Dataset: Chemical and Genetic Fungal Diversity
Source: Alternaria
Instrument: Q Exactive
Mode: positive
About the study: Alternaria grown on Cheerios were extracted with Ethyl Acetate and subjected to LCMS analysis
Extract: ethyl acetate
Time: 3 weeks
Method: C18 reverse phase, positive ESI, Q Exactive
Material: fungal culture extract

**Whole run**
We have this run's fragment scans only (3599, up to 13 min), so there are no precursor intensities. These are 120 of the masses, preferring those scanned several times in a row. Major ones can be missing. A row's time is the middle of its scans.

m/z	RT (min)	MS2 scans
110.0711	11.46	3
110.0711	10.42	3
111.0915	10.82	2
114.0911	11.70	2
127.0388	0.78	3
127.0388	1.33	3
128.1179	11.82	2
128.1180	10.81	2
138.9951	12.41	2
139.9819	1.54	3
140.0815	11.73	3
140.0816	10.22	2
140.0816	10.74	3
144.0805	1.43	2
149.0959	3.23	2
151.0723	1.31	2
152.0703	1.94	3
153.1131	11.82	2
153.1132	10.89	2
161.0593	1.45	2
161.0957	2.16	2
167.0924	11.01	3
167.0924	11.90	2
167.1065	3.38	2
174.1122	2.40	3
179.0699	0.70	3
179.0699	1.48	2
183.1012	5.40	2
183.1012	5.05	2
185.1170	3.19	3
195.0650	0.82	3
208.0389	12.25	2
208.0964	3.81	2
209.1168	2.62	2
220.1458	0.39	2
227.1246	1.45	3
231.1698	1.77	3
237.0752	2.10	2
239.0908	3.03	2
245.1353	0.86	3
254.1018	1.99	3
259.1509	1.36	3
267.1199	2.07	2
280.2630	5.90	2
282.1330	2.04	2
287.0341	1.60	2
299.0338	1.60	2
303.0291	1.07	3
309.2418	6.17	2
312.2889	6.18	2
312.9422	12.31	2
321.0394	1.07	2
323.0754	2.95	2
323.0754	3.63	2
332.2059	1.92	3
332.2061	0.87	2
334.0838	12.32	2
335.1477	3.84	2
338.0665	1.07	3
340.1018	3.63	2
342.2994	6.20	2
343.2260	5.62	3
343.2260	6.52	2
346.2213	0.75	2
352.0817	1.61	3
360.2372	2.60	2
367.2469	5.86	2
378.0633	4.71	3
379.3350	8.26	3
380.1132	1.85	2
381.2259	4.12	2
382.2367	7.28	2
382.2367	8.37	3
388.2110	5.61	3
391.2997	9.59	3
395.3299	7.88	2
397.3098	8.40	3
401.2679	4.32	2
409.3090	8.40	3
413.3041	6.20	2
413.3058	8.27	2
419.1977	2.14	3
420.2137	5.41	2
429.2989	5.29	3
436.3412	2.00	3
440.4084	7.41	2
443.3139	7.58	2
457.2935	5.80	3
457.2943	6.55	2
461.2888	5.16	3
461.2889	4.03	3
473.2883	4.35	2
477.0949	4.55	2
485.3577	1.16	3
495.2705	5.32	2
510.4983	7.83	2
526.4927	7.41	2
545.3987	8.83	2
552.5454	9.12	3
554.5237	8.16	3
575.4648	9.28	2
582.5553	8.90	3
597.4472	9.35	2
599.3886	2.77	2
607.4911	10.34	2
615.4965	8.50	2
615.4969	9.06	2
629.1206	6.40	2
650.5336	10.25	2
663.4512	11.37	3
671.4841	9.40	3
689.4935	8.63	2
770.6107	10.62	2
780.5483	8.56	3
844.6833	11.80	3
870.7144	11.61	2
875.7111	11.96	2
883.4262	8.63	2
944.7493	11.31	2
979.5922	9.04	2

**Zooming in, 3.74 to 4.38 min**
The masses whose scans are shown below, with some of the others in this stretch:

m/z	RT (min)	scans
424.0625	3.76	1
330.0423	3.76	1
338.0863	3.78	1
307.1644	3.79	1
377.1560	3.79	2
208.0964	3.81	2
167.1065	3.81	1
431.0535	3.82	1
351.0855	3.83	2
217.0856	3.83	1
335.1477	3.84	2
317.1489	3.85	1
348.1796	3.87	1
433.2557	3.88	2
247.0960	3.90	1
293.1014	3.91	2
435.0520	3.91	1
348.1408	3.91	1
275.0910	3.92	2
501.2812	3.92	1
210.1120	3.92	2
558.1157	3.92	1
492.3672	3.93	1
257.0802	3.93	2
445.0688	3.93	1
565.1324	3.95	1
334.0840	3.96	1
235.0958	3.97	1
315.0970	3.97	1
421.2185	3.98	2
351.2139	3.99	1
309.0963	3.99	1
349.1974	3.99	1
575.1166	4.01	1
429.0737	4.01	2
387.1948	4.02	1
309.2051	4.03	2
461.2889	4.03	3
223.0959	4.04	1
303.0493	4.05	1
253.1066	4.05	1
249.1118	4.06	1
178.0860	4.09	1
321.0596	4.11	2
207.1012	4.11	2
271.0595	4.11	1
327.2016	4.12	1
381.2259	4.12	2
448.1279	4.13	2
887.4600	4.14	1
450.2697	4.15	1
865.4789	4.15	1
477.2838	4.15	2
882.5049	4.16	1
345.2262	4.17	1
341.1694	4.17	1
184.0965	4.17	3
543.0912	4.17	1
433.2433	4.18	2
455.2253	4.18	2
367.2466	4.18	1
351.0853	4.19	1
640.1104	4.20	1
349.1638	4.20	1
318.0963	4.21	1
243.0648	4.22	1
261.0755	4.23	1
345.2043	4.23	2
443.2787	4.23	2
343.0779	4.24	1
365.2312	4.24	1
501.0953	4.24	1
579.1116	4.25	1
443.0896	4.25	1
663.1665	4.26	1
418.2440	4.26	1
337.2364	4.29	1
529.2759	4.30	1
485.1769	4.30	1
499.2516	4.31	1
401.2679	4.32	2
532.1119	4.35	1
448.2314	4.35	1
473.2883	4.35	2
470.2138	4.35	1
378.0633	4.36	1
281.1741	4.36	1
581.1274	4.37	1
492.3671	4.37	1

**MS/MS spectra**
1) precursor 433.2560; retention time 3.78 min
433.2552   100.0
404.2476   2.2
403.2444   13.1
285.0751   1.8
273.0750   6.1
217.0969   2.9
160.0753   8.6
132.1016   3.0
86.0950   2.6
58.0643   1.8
By mass alone: 132.1016 C6H14NO2+.

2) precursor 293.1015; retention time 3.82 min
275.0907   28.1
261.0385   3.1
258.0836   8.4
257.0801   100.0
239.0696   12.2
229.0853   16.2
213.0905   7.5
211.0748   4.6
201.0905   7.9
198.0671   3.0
Altenuene, C15H16O6, [M+H]+, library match (level 2). SMILES COc1cc(O)c2c(c1)C1=CC(O)C(O)CC1(C)OC2=O.
Fragment ions:
- m/z 201.0905 C13H13O2+ (C2H4O4 lost)
- m/z 211.0748 C14H11O2+
- m/z 213.0905 C14H13O2+ (CH4O4 lost)
- m/z 229.0853 C14H13O3+ (CH2O2 + H2O lost)
- m/z 239.0696 C15H11O3+ (3 H2O lost)
- m/z 257.0801 C15H13O4+ (2 H2O lost)
- m/z 275.0907 C15H15O5+ (H2O lost)

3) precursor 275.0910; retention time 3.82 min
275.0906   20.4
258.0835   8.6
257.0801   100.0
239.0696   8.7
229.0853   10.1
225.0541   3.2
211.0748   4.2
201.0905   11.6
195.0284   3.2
The ion is C15H15O5+. Estimated probability 1.00.
Fragment ions:
- m/z 201.0905 C13H13O2+ (C2H2O3 lost)
- m/z 211.0748 C14H11O2+ (CH2O2 + H2O lost)
- m/z 229.0853 C14H13O3+ (CH2O2 lost)
- m/z 239.0696 C15H11O3+ (2 H2O lost)
- m/z 257.0801 C15H13O4+ (H2O lost)
- m/z 275.0906 C15H15O5+ precursor

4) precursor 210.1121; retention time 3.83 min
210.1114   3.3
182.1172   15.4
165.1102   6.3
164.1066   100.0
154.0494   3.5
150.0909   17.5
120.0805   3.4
The ion is C11H16NO3+. Estimated probability 1.00.
Fragment ions:
- m/z 150.0909 C9H12NO+ (C2H4O2 lost)
- m/z 164.1066 C10H14NO+ (CH2O2 lost)
- m/z 182.1172 C10H16NO2+ (CO lost)
- m/z 210.1114 C11H16NO3+ precursor

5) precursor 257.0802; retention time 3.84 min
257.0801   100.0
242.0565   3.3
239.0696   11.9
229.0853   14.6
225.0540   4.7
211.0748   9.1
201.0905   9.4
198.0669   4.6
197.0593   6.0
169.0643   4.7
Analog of (R)Semivioxanthin (COc1cc(O)c2c(O)c3c(cc2c1)CC(C)OC3=O); mass difference -18.0106, -H2O. Ion formula C15H13O4+. The link is tentative.
Fragment ions:
- m/z 197.0593 C13H9O2+ (C2H4O2 lost)
- m/z 198.0669 C13H10O2+•
- m/z 201.0905 C13H13O2+ (C2O2 lost)
- m/z 211.0748 C14H11O2+ (CH2O2 lost)
- m/z 225.0540 C14H9O3+ (CH4O lost)
- m/z 229.0853 C14H13O3+ (CO lost)
- m/z 239.0696 C15H11O3+ (H2O lost)
- m/z 242.0565 C14H10O4+•
- m/z 257.0801 C15H13O4+ precursor

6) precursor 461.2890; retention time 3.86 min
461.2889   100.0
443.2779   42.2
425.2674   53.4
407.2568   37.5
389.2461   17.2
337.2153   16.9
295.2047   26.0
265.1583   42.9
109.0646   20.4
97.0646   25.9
C27H41O6+; most likely C27H40O6 as [M+H]+. No structure assigned. Estimated probability 0.82.
Fragment ions:
- m/z 97.0646 C6H9O+
- m/z 109.0646 C7H9O+
- m/z 295.2047 C21H27O+
- m/z 389.2461 C27H33O2+
- m/z 407.2568 C27H35O3+ (3 H2O lost)
- m/z 425.2674 C27H37O4+ (2 H2O lost)
- m/z 443.2779 C27H39O5+ (H2O lost)
- m/z 461.2889 C27H41O6+ precursor

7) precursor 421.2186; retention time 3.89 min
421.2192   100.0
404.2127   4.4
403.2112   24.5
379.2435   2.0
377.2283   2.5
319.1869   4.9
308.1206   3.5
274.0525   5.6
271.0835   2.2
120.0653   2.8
Ion formula probably C21H34NaO7+.

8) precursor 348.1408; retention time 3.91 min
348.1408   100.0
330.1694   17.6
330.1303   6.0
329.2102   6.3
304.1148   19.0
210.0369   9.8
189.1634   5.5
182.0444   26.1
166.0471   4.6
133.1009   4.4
C16H23NNaO6+; most likely C16H23NO6 as [M+Na]+. No structure assigned. Estimated probability 0.98.
Fragment ions:
- m/z 133.1009 C10H13+
- m/z 166.0471 C6H9NNaO3+
- m/z 182.0444 C8H8NO4+
- m/z 189.1634 C14H21+
- m/z 210.0369 C7H9NNaO5+
- m/z 304.1148 C14H19NNaO5+ (C2H4O lost)
- m/z 330.1303 C16H21NNaO5+ (H2O lost)
- m/z 348.1408 C16H23NNaO6+ precursor

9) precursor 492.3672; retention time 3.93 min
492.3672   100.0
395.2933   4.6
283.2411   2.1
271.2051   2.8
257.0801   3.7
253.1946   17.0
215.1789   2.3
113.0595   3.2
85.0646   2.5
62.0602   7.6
The ion is C29H50NO5+. Estimated probability 0.95.
Fragment ions:
- m/z 62.0602 C2H8NO+
- m/z 85.0646 C5H9O+
- m/z 113.0595 C6H9O2+
- m/z 215.1789 C16H23+
- m/z 253.1946 C19H25+
- m/z 271.2051 C19H27O+
- m/z 283.2411 C21H31+
- m/z 395.2933 C27H39O2+
- m/z 492.3672 C29H50NO5+ precursor

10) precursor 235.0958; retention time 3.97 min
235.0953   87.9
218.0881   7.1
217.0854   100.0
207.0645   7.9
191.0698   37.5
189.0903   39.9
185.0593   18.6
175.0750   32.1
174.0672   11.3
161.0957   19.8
C13H15O4+; most likely C13H14O4 as [M+H]+. No structure assigned. Estimated probability 0.84.
Fragment ions:
- m/z 161.0957 C11H13O+ (C2H2O3 lost)
- m/z 174.0672 C11H10O2+•
- m/z 175.0750 C11H11O2+ (C2H4O2 lost)
- m/z 185.0593 C12H9O2+
- m/z 189.0903 C12H13O2+ (CH2O2 lost)
- m/z 191.0698 C11H11O3+ (C2H4O lost)
- m/z 207.0645 C11H11O4+ (C2H4 lost)
- m/z 217.0854 C13H13O3+ (H2O lost)
- m/z 235.0953 C13H15O4+ precursor

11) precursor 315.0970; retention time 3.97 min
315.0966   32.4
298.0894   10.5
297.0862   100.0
Ion formula probably C16H15N2O5+. Estimated probability 0.66.
Fragment ions:
- m/z 297.0862 C16H13N2O4+ (H2O lost)
- m/z 315.0966 C16H15N2O5+ precursor

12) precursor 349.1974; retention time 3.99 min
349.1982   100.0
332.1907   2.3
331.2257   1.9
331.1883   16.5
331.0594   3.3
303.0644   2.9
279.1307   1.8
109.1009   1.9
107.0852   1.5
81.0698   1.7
C18H30NaO5+; most likely C18H30O5 as [M+Na]+. No structure assigned. Estimated probability 0.97.
Fragment ions:
- m/z 81.0698 C6H9+
- m/z 107.0852 C8H11+
- m/z 109.1009 C8H13+
- m/z 331.1883 C18H28NaO4+ (H2O lost)
- m/z 349.1982 C18H30NaO5+ precursor

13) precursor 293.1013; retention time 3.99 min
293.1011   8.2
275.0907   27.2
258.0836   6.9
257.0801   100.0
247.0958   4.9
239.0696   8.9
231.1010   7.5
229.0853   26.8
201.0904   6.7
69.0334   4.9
Altenuene, C15H16O6, [M+H]+, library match (level 2). SMILES COc1cc(O)c2c(c1)C1=CC(O)C(O)CC1(C)OC2=O.
Fragment ions:
- m/z 201.0904 C13H13O2+ (C2H4O4 lost)
- m/z 229.0853 C14H13O3+ (CH2O2 + H2O lost)
- m/z 231.1010 C14H15O3+ (CH2O3 lost)
- m/z 239.0696 C15H11O3+ (3 H2O lost)
- m/z 247.0958 C14H15O4+ (CH2O2 lost)
- m/z 257.0801 C15H13O4+ (2 H2O lost)
- m/z 275.0907 C15H15O5+ (H2O lost)
- m/z 293.1011 C15H17O6+ precursor

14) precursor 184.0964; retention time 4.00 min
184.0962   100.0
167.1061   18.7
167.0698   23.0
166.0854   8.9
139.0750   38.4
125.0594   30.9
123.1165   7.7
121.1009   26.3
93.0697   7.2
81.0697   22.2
C9H14NO3+; most likely C9H13NO3 as [M+H]+. No structure assigned. Estimated probability 0.93.
Fragment ions:
- m/z 81.0697 C6H9+
- m/z 93.0697 C7H9+ (C2H5NO3 lost)
- m/z 125.0594 C7H9O2+ (C2H5NO lost)
- m/z 139.0750 C8H11O2+ (CH3NO lost)
- m/z 166.0854 C9H12NO2+ (H2O lost)
- m/z 167.0698 C9H11O3+ (NH3 lost)
- m/z 184.0962 C9H14NO3+ precursor
Structure candidates for C9H13NO3 [M+H]+, most likely first:
- 3-Aipta, CC(=O)C1=C(O)C(C(C)C)NC1=O (20%)
- not listed (80%)

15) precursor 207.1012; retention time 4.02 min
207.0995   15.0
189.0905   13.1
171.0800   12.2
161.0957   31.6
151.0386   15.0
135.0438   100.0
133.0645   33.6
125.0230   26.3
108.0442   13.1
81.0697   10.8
The ion is best explained as C12H15O3+.
Fragment ions:
- m/z 81.0697 C6H9+
- m/z 125.0230 C6H5O3+ (C6H10 lost)
- m/z 133.0645 C9H9O+ (C3H6O2 lost)
- m/z 135.0438 C8H7O2+ (C4H8O lost)
- m/z 151.0386 C8H7O3+ (C4H8 lost)
- m/z 161.0957 C11H13O+ (CH2O2 lost)
- m/z 171.0800 C12H11O+ (2 H2O lost)
- m/z 189.0905 C12H13O2+ (H2O lost)
- m/z 207.0995 C12H15O3+ precursor

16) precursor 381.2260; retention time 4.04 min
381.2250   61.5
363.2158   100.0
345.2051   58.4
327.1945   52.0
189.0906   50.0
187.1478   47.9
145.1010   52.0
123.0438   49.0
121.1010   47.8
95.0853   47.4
The ion is C21H33O6+. Estimated probability 1.00.
Fragment ions:
- m/z 95.0853 C7H11+
- m/z 123.0438 C7H7O2+
- m/z 145.1010 C11H13+
- m/z 187.1478 C14H19+
- m/z 189.0906 C12H13O2+
- m/z 327.1945 C21H27O3+ (3 H2O lost)
- m/z 345.2051 C21H29O4+ (2 H2O lost)
- m/z 363.2158 C21H31O5+ (H2O lost)
- m/z 381.2250 C21H33O6+ precursor

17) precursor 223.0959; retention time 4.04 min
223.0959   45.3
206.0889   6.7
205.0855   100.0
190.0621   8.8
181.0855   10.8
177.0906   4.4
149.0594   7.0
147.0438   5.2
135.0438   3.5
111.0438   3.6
C12H15O4+; most likely C12H14O4 as [M+H]+. No structure assigned. Estimated probability 0.97.
Fragment ions:
- m/z 147.0438 C9H7O2+ (C3H8O2 lost)
- m/z 149.0594 C9H9O2+ (C3H6O2 lost)
- m/z 177.0906 C11H13O2+ (CH2O2 lost)
- m/z 181.0855 C10H13O3+ (C2H2O lost)
- m/z 205.0855 C12H13O3+ (H2O lost)
- m/z 223.0959 C12H15O4+ precursor

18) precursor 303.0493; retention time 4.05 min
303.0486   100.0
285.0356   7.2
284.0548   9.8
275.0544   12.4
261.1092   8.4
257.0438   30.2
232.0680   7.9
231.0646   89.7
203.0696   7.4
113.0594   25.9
The ion is C15H11O7+. Estimated probability 1.00.
Fragment ions:
- m/z 203.0696 C12H11O3+ (C3O4 lost)
- m/z 231.0646 C13H11O4+ (C2O3 lost)
- m/z 257.0438 C14H9O5+ (CH2O2 lost)
- m/z 275.0544 C14H11O6+ (CO lost)
- m/z 303.0486 C15H11O7+ precursor

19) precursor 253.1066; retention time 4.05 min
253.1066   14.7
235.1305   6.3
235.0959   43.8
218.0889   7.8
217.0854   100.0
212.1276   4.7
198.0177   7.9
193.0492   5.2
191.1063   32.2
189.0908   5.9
C13H17O5+; most likely C13H16O5 as [M+H]+. No structure assigned. Estimated probability 0.97.
Fragment ions:
- m/z 189.0908 C12H13O2+ (CH2O2 + H2O lost)
- m/z 191.1063 C12H15O2+ (CH2O3 lost)
- m/z 193.0492 C10H9O4+ (C3H8O lost)
- m/z 217.0854 C13H13O3+ (2 H2O lost)
- m/z 235.0959 C13H15O4+ (H2O lost)
- m/z 253.1066 C13H17O5+ precursor

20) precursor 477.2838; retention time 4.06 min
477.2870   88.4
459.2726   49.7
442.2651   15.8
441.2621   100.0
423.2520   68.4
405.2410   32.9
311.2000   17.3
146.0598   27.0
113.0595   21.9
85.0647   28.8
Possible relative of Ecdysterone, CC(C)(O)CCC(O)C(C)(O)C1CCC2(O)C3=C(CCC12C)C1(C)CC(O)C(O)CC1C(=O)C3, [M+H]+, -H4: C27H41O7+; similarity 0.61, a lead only. Losses from the precursor: H2O to 459.2726, 2 H2O to 441.2621, 3 H2O to 423.2520. By mass alone: 113.0595 C6H9O2+, 85.0647 C5H9O+.

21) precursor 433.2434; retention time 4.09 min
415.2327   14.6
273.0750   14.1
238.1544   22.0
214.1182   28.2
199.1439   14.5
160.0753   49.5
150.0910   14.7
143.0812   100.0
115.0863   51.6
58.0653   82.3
[M+H]+ of C22H32N4O5; a weak lead is CC(C)CC1NC(=O)C(C)N(C)C(=O)CNC(=O)C(C(O)c2ccccc2)N(C)C1=O or something close to it. Estimated probability 0.52. Likely class: Carboxylic acids and derivatives.
Fragment ions:
- m/z 58.0653 C3H8N+
- m/z 115.0863 C5H11N2O+
- m/z 143.0812 C6H11N2O2+
- m/z 150.0910 C9H12NO+
- m/z 160.0753 C10H10NO+
- m/z 199.1439 C10H19N2O2+
- m/z 214.1182 C9H16N3O3+
- m/z 238.1544 C12H20N3O2+
- m/z 273.0750 C15H13O5+
- m/z 415.2327 C22H31N4O4+ (H2O lost)
Structure candidates for C22H32N4O5 [M+H]+, most likely first:
- CC(C)CC1NC(=O)C(C)N(C)C(=O)CNC(=O)C(C(O)c2ccccc2)N(C)C1=O (35%)
- not listed (65%)

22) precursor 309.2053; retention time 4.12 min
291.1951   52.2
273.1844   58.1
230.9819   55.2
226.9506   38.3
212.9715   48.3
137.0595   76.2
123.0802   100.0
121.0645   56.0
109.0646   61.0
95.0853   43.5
The ion is C18H29O4+. Estimated probability 1.00.
Fragment ions:
- m/z 95.0853 C7H11+
- m/z 109.0646 C7H9O+
- m/z 121.0645 C8H9O+
- m/z 123.0802 C8H11O+
- m/z 137.0595 C8H9O2+
- m/z 273.1844 C18H25O2+ (2 H2O lost)
- m/z 291.1951 C18H27O3+ (H2O lost)

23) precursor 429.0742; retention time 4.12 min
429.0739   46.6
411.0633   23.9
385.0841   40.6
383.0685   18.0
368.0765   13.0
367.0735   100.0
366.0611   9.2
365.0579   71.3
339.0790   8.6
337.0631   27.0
C20H17N2O7S+; most likely C20H16N2O7S as [M+H]+. No structure assigned. Estimated probability 0.77.
Fragment ions:
- m/z 337.0631 C18H13N2O3S+ (C2H4O4 lost)
- m/z 339.0790 C18H15N2O3S+ (C2H2O4 lost)
- m/z 365.0579 C19H13N2O4S+ (CH2O2 + H2O lost)
- m/z 367.0735 C19H15N2O4S+ (CH2O3 lost)
- m/z 383.0685 C19H15N2O5S+ (CH2O2 lost)
- m/z 385.0841 C19H17N2O5S+ (CO2 lost)
- m/z 411.0633 C20H15N2O6S+ (H2O lost)
- m/z 429.0739 C20H17N2O7S+ precursor

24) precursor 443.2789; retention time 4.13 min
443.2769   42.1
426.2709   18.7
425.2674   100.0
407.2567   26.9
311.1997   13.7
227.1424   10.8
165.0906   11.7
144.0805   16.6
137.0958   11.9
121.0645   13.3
The ion is C27H39O5+. Estimated probability 1.00.
Fragment ions:
- m/z 121.0645 C8H9O+
- m/z 137.0958 C9H13O+
- m/z 165.0906 C10H13O2+
- m/z 227.1424 C16H19O+
- m/z 311.1997 C21H27O2+
- m/z 407.2567 C27H35O3+ (2 H2O lost)
- m/z 425.2674 C27H37O4+ (H2O lost)
- m/z 443.2769 C27H39O5+ precursor

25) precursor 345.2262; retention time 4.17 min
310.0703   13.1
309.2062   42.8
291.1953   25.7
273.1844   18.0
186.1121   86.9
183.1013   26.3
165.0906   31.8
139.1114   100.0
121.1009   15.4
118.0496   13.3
C18H33O6+; most likely C18H32O6 as [M+H]+. No structure assigned. Estimated probability 0.93. Likely class: Fatty Acyls.
Fragment ions:
- m/z 139.1114 C9H15O+
- m/z 165.0906 C10H13O2+
- m/z 183.1013 C10H15O3+
- m/z 273.1844 C18H25O2+
- m/z 291.1953 C18H27O3+ (3 H2O lost)
- m/z 309.2062 C18H29O4+ (2 H2O lost)

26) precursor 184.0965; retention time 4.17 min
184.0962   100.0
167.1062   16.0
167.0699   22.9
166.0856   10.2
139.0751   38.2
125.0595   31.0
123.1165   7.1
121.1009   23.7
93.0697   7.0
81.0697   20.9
The ion is C9H14NO3+. Estimated probability 1.00.
Fragment ions:
- m/z 81.0697 C6H9+
- m/z 93.0697 C7H9+ (C2H5NO3 lost)
- m/z 125.0595 C7H9O2+ (C2H5NO lost)
- m/z 139.0751 C8H11O2+ (CH3NO lost)
- m/z 166.0856 C9H12NO2+ (H2O lost)
- m/z 167.0699 C9H11O3+ (NH3 lost)
- m/z 184.0962 C9H14NO3+ precursor

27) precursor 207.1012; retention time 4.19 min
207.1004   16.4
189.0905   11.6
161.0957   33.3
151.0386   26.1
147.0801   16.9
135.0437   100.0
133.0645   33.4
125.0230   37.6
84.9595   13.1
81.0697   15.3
The ion is best explained as C12H15O3+.
Fragment ions:
- m/z 81.0697 C6H9+
- m/z 125.0230 C6H5O3+ (C6H10 lost)
- m/z 133.0645 C9H9O+ (C3H6O2 lost)
- m/z 135.0437 C8H7O2+ (C4H8O lost)
- m/z 147.0801 C10H11O+ (C2H4O2 lost)
- m/z 151.0386 C8H7O3+ (C4H8 lost)
- m/z 161.0957 C11H13O+ (CH2O2 lost)
- m/z 189.0905 C12H13O2+ (H2O lost)
- m/z 207.1004 C12H15O3+ precursor

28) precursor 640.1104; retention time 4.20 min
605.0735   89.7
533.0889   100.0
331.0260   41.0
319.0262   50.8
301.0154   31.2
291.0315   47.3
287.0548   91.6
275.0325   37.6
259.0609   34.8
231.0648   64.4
Losses from the precursor: H2O + NH3 to 605.0735.

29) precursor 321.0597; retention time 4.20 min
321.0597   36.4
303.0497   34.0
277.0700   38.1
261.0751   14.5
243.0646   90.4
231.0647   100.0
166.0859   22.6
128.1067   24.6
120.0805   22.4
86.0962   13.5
Losses from the precursor: H2O to 303.0497, CO2 to 277.0700. By mass alone: 120.0805 C8H10N+, 86.0962 C5H12N+. Possible markers: 120.0805 (phenylalanine immonium).

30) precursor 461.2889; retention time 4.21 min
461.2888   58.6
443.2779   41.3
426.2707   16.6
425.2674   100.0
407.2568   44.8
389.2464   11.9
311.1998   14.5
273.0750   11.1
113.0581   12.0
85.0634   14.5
C27H41O6+; most likely C27H40O6 as [M+H]+. No structure assigned. Estimated probability 0.79. Likely class: Steroids and steroid derivatives.
Fragment ions:
- m/z 311.1998 C21H27O2+
- m/z 389.2464 C27H33O2+
- m/z 407.2568 C27H35O3+ (3 H2O lost)
- m/z 425.2674 C27H37O4+ (2 H2O lost)
- m/z 443.2779 C27H39O5+ (H2O lost)
- m/z 461.2888 C27H41O6+ precursor

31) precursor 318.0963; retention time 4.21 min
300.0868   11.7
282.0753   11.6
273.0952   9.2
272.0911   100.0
C16H16NO6+; most likely C16H15NO6 as [M+H]+. No structure assigned. Estimated probability 0.96.
Fragment ions:
- m/z 272.0911 C15H14NO4+ (CH2O2 lost)
- m/z 282.0753 C16H12NO4+ (2 H2O lost)
- m/z 300.0868 C16H14NO5+ (H2O lost)

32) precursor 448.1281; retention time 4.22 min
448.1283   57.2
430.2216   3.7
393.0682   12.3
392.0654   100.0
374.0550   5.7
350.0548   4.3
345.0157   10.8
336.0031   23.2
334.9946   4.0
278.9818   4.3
Likely metal adduct ion. Estimated probability 0.50.

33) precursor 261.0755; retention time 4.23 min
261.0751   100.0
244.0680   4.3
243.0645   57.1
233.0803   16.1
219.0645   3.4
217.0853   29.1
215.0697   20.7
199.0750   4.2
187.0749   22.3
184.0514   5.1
C14H13O5+; most likely C14H12O5 as [M+H]+. No structure assigned. Estimated probability 0.88.
Fragment ions:
- m/z 187.0749 C12H11O2+ (C2H2O3 lost)
- m/z 199.0750 C13H11O2+ (CH2O3 lost)
- m/z 215.0697 C13H11O3+ (CH2O2 lost)
- m/z 217.0853 C13H13O3+ (CO2 lost)
- m/z 219.0645 C12H11O4+ (C2H2O lost)
- m/z 233.0803 C13H13O4+ (CO lost)
- m/z 243.0645 C14H11O4+ (H2O lost)
- m/z 261.0751 C14H13O5+ precursor
Structure candidates, most likely first:
- 1-deoxyrubralactone, COc1cc(O)c2c(=O)oc3c(c2c1)C(C)CC3=O as [M+H]+ (19%)
- Alternarienonic acid, COc1cc(O)c(C(=O)O)c(C2=C(C)CC(O)C2=O)c1 as [M+H-H2O]+ (7%)
- not listed (74%)

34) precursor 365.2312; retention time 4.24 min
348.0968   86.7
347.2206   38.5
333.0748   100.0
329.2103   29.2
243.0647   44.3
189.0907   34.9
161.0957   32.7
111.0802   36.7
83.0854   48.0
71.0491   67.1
C21H33O5+; most likely C21H32O5 as [M+H]+. No structure assigned. Estimated probability 0.77.
Fragment ions:
- m/z 71.0491 C4H7O+
- m/z 83.0854 C6H11+
- m/z 111.0802 C7H11O+
- m/z 161.0957 C11H13O+
- m/z 189.0907 C12H13O2+
- m/z 329.2103 C21H29O3+ (2 H2O lost)
- m/z 347.2206 C21H31O4+ (H2O lost)

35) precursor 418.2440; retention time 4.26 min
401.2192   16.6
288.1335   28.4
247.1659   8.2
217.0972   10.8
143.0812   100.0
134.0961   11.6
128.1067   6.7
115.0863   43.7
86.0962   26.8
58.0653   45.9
C21H32N5O4+; most likely C21H28N4O4 as [M+NH4]+. No structure assigned. Estimated probability 0.76.
Fragment ions:
- m/z 58.0653 C3H8N+
- m/z 86.0962 C5H12N+
- m/z 115.0863 C5H11N2O+
- m/z 128.1067 C7H14NO+
- m/z 134.0961 C9H12N+
- m/z 143.0812 C6H11N2O2+
- m/z 217.0972 C12H13N2O2+
- m/z 288.1335 C15H18N3O3+

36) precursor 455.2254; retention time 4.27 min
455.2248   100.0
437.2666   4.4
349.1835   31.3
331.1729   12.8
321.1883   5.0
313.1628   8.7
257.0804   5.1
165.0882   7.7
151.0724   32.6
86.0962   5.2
Comes out with scan 21, and together they fit one molecule, C22H32N4O5, as [M+H]+ there and [M+Na]+ here. So this ion is probably C22H32N4NaO5+.
Fragment ions:
- m/z 86.0962 C5H12N+
- m/z 151.0724 C7H12NaO2+
- m/z 165.0882 C8H14NaO2+
- m/z 257.0804 C15H13O4+
- m/z 313.1628 C15H22N4NaO2+
- m/z 321.1883 C14H26N4NaO3+
- m/z 331.1729 C15H24N4NaO3+
- m/z 349.1835 C15H26N4NaO4+
- m/z 455.2248 C22H32N4NaO5+ precursor
Structure candidates for C22H32N4O5 [M+Na]+, most likely first:
- CC(C)CC1NC(=O)C(C)N(C)C(=O)CNC(=O)C(C(O)c2ccccc2)N(C)C1=O (37%)
- not listed (63%)

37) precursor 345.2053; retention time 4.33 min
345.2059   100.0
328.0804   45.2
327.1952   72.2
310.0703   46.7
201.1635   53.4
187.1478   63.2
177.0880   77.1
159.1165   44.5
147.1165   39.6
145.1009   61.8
Losses from the precursor: H2O to 327.1952. By mass alone: 159.1165 C12H15+, 147.1165 C11H15+, 145.1009 C11H13+.

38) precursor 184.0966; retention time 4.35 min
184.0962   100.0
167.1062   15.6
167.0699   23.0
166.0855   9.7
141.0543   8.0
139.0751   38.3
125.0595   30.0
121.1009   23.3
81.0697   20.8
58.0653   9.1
The ion is C9H14NO3+. Estimated probability 1.00.
Fragment ions:
- m/z 58.0653 C3H8N+
- m/z 81.0697 C6H9+
- m/z 125.0595 C7H9O2+ (C2H5NO lost)
- m/z 139.0751 C8H11O2+ (CH3NO lost)
- m/z 141.0543 C7H9O3+ (C2H5N lost)
- m/z 166.0855 C9H12NO2+ (H2O lost)
- m/z 167.0699 C9H11O3+ (NH3 lost)
- m/z 184.0962 C9H14NO3+ precursor

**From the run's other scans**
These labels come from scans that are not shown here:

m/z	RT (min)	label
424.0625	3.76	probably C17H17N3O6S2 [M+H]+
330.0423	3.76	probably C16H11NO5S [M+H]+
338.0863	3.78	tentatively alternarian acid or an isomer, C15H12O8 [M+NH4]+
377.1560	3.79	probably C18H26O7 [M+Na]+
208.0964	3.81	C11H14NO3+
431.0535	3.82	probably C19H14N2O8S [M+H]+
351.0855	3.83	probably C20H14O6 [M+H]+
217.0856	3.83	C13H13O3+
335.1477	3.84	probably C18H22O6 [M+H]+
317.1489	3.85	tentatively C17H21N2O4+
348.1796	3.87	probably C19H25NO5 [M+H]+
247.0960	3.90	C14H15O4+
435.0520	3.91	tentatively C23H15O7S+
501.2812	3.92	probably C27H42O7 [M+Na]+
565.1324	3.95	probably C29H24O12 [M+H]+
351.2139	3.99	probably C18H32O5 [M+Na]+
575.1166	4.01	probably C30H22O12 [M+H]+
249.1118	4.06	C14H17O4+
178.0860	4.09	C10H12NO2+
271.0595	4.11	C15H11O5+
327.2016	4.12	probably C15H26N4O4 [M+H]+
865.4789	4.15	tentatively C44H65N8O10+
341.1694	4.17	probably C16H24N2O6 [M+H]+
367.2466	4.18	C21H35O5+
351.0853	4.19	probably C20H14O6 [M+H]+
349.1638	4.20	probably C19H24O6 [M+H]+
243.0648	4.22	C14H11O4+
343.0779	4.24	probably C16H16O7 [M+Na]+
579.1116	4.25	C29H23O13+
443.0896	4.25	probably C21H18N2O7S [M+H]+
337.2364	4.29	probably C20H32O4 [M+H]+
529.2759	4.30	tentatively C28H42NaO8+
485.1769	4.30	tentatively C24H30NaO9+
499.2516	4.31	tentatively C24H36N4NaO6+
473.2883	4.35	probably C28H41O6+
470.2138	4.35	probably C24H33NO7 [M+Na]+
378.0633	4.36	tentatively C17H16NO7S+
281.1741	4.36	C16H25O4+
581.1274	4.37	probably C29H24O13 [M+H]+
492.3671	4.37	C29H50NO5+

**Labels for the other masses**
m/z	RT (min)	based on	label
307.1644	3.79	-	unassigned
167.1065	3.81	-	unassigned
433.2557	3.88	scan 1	unassigned
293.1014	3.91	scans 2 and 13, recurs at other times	putatively Altenuene, C15H16O6 [M+H]+ (perhaps background, or a peak's tail)
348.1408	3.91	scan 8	probably C16H23NO6 [M+Na]+
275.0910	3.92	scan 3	C15H15O5+
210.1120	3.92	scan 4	C11H16NO3+
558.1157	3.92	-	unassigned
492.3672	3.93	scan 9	C29H50NO5+
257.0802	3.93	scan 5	C15H13O4+
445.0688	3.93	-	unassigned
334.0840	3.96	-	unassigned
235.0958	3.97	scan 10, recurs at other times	probably C13H14O4 [M+H]+ (perhaps background, or a peak's tail)
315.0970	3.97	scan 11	tentatively C16H15N2O5+
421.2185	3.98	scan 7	tentatively C21H34NaO7+
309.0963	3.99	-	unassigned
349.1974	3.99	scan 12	probably C18H30O5 [M+Na]+
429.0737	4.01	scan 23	probably C20H16N2O7S [M+H]+
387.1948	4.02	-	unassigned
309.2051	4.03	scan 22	C18H29O4+
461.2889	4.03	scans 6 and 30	probably C27H40O6 [M+H]+
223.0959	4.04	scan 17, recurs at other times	probably C12H14O4 [M+H]+ (perhaps background, or a peak's tail)
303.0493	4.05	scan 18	C15H11O7+
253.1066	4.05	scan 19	probably C13H16O5 [M+H]+
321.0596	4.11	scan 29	unassigned
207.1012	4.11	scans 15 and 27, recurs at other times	C12H15O3+ (perhaps background, or a peak's tail)
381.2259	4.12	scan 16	C21H33O6+
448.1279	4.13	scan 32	probably a metal adduct ion
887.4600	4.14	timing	probably [2M+Na]+ of the molecule that gives 433.2433 (C22H32N4O5)
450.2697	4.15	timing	probably [M+NH4]+ of the molecule that gives 433.2433 (C22H32N4O5)
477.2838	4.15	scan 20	unassigned
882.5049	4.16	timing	probably [2M+NH4]+ of the molecule that gives 433.2433 (C22H32N4O5)
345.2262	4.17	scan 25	probably C18H32O6 [M+H]+
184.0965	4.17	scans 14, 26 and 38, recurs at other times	probably C9H13NO3 [M+H]+ (perhaps background, or a peak's tail)
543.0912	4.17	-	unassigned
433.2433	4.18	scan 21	tentatively CC(C)CC1NC(=O)C(C)N(C)C(=O)CNC(=O)C(C(O)c2ccccc2)N(C)C1=O or an isomer, C22H32N4O5 [M+H]+
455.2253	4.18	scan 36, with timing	probably [M+Na]+ of the molecule that gives 433.2433 (C22H32N4O5)
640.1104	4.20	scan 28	unassigned
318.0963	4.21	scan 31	probably C16H15NO6 [M+H]+
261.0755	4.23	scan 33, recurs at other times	probably C14H12O5 [M+H]+ (perhaps background, or a peak's tail)
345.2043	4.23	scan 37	unassigned
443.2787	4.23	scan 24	C27H39O5+
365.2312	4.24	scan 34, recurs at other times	probably C21H32O5 [M+H]+ (perhaps background, or a peak's tail)
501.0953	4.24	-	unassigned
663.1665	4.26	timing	probably [2M+Na]+ of the molecule that gives 343.0779 (C16H16O7)
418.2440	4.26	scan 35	probably C21H28N4O4 [M+NH4]+
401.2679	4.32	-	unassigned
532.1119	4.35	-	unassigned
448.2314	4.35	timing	probably [M+H]+ of the molecule that gives 470.2138 (C24H33NO7)

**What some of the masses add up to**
- At 4.18 min, 5 masses probably come from one molecule, tentatively CC(C)CC1NC(=O)C(C)N(C)C(=O)CNC(=O)C(C(O)c2ccccc2)N(C)C1=O or an isomer (C22H32N4O5): 433.2433 [M+H]+, 455.2253 [M+Na]+, 450.2697 [M+NH4]+, 887.4600 [2M+Na]+ and 882.5049 [2M+NH4]+.
- At 4.24 min, 2 masses probably come from one molecule, C16H16O7: 343.0779 [M+Na]+ and 663.1665 [2M+Na]+.
- At 4.35 min, 2 masses probably come from one molecule, C24H33NO7: 470.2138 [M+Na]+ and 448.2314 [M+H]+.